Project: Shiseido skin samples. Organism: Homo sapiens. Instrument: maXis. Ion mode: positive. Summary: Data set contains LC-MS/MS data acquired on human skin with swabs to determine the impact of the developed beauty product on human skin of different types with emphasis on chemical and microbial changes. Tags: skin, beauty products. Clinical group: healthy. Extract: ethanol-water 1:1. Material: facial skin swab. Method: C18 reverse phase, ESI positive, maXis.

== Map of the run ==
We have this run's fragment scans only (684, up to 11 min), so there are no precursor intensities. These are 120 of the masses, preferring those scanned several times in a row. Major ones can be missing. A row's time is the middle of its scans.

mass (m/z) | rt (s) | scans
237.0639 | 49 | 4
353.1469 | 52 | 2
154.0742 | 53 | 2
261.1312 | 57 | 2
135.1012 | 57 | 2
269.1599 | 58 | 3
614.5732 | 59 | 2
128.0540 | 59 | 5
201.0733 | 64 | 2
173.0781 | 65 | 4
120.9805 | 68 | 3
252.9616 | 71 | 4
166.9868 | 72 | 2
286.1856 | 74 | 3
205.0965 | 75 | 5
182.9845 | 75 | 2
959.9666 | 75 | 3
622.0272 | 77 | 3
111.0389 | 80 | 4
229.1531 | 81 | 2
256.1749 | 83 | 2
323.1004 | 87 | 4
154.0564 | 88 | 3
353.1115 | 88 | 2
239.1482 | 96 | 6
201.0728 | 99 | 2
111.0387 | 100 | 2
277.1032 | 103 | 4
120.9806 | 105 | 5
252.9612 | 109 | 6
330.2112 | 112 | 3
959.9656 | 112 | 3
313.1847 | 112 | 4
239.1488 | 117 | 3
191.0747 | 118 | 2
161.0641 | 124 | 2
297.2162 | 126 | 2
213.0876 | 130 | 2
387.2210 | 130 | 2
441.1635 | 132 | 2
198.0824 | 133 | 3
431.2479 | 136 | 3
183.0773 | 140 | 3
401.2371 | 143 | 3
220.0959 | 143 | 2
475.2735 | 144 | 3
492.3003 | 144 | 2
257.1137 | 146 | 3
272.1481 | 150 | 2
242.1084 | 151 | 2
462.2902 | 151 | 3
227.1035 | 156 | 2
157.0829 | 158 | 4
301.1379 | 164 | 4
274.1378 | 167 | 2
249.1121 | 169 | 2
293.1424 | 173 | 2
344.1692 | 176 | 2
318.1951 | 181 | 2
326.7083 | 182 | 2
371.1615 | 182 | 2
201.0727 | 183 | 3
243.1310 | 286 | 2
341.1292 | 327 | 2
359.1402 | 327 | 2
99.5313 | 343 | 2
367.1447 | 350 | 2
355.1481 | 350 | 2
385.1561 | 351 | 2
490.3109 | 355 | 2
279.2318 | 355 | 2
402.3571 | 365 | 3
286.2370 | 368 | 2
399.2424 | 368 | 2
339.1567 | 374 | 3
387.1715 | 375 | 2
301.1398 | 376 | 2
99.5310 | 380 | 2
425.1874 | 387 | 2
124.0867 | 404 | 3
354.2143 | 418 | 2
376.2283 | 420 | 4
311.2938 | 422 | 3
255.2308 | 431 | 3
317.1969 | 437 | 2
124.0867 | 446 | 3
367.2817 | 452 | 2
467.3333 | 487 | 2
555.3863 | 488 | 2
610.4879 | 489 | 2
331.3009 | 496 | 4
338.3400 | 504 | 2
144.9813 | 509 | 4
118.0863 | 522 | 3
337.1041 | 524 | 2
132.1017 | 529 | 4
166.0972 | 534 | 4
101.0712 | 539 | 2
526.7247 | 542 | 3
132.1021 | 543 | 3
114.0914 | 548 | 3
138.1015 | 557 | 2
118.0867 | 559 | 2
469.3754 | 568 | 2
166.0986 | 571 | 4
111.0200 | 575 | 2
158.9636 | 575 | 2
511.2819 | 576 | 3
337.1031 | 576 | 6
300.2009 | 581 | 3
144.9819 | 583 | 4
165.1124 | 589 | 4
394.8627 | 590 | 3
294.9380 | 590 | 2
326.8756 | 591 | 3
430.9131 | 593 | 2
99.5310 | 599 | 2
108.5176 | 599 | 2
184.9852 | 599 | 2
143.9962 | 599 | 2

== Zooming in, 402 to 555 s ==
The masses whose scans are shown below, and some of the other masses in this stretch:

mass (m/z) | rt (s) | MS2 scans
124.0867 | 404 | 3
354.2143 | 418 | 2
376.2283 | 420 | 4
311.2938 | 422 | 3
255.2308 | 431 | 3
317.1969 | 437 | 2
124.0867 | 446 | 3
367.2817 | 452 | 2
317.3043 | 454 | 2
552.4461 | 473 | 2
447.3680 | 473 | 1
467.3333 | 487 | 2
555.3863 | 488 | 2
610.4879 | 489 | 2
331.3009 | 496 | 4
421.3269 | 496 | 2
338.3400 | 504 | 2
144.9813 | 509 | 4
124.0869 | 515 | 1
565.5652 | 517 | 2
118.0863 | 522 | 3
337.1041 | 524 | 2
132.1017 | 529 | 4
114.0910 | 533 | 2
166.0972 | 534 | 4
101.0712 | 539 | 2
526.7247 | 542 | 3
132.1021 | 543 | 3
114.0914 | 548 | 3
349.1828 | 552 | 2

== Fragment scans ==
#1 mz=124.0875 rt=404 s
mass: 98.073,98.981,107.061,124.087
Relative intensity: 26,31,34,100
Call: Likely formula C6H9N3 ([M+H]+, ion C6H10N3+). Estimated probability 0.92.
Fragment ions: m/z 98.073 C4H8N3+ (loss of C2H2); m/z 107.061 C6H7N2+ (loss of NH3); m/z 124.087 C6H10N3+ (precursor)

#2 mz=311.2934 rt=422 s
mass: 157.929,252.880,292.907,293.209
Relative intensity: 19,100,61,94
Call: Ion formula probably C20H39O2+. May be an in-source fragment. Much of the strong signal is not assigned to this ion.

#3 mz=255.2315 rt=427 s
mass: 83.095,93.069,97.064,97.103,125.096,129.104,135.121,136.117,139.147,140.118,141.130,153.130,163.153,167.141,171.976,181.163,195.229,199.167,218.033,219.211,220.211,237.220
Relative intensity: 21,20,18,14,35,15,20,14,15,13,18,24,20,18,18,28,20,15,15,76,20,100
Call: Losses from the precursor: H2O to 237.220, 2 H2O to 219.211. Candidate ion formulas, none certain: C16H31O2+ 0.85. Assuming C16H31O2+: fragments: 237.220 C16H29O+, 219.211 C16H27+, 139.147 C10H19+, 125.096 C8H13O+, 97.103 C7H13+, 97.064 C6H9O+, 93.069 C7H9+.

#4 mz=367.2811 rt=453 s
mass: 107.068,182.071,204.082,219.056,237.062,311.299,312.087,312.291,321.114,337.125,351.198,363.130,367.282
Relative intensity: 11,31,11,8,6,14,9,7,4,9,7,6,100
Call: Ion formula probably C20H40NaO4+. This ion alone may not settle the call.

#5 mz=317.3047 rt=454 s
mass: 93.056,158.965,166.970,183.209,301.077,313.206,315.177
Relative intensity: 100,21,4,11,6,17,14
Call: Likely formula C19H40O3 ([M+H]+, ion C19H41O3+). Estimated probability 0.70.
Fragment ions: m/z 93.056 C3H9O3+; m/z 183.209 C13H27+

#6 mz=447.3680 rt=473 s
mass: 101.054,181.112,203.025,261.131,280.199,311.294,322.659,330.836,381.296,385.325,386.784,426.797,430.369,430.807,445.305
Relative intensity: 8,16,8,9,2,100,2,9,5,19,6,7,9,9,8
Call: Ion formula probably C25H51O6+. Estimated probability 0.55.
Fragment ions: m/z 311.294 C20H39O2+; m/z 381.296 C23H41O4+
Candidates for C25H50O6 [M+H]+, with the chance of each: 2-[2-hydroxy-3-(2-hydroxyethoxy)propoxy]ethyl octadecanoate, CCCCCCCCCCCCCCCCCC(=O)OCCOCC(O)COCCO: 0.13; none of these: 0.87

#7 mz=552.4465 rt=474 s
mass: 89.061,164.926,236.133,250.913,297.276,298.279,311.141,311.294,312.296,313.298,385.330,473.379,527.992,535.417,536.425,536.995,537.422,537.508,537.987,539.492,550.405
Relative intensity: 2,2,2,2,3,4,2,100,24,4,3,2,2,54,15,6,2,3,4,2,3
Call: Likely formula C29H58O8 ([M+NH4]+, ion C29H62NO8+). Much of the strong signal is not assigned to this ion.

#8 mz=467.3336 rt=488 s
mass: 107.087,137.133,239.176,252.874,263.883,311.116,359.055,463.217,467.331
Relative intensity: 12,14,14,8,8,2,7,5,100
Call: Small ions: 137.133 C10H17+, 107.087 C8H11+.

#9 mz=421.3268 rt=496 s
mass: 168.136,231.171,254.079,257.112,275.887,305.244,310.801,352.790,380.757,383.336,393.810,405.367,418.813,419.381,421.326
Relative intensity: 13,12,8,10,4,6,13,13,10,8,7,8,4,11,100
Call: Ion formula probably C24H46NaO4+. This ion alone may not settle the call.

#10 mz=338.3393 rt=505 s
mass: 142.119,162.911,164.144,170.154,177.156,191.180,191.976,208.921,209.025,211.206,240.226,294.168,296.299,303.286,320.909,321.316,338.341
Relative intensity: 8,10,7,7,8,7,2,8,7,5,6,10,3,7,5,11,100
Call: Composition C22H44NO+; not identified further. A better scan would help confirm this.

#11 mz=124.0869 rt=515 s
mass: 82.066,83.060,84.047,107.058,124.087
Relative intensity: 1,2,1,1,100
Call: Composition C6H10N3+; not identified further. Estimated probability 1.00. Class: Diazines.
Fragment ions: m/z 82.066 C5H8N+ (loss of CH2N2); m/z 83.060 C4H7N2+ (loss of C2H3N); m/z 124.087 C6H10N3+ (precursor)

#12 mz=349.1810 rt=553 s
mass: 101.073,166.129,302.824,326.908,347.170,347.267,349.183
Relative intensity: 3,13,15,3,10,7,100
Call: Ion formula probably C18H23F2N4O+. A better scan would help confirm this.

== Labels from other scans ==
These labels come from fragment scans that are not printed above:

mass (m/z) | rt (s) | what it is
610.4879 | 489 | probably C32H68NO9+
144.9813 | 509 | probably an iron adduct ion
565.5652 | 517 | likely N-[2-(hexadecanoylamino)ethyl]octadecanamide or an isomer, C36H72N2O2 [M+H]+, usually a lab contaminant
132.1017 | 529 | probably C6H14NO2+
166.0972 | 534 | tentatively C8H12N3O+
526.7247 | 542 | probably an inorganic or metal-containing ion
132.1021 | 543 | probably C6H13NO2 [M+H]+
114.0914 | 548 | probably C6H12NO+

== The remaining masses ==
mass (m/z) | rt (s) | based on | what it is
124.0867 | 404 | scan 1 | probably C6H9N3 [M+H]+
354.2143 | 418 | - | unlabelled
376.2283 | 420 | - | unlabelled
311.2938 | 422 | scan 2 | tentatively C20H39O2+ (the spectrum may be mixed)
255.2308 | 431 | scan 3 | unlabelled
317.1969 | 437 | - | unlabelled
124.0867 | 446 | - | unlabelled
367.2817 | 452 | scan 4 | tentatively C20H40NaO4+
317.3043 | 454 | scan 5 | probably C19H40O3 [M+H]+
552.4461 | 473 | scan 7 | probably C29H58O8 [M+NH4]+ (the spectrum may be mixed)
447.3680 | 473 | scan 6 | tentatively C25H51O6+
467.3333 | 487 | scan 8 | unlabelled
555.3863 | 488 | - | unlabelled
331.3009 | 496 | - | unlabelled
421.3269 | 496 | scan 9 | tentatively C24H46NaO4+
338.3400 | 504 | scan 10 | probably C22H44NO+
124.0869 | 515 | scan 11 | C6H10N3+
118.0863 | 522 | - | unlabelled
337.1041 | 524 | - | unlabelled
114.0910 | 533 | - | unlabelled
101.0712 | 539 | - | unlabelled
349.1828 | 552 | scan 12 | tentatively C18H23F2N4O+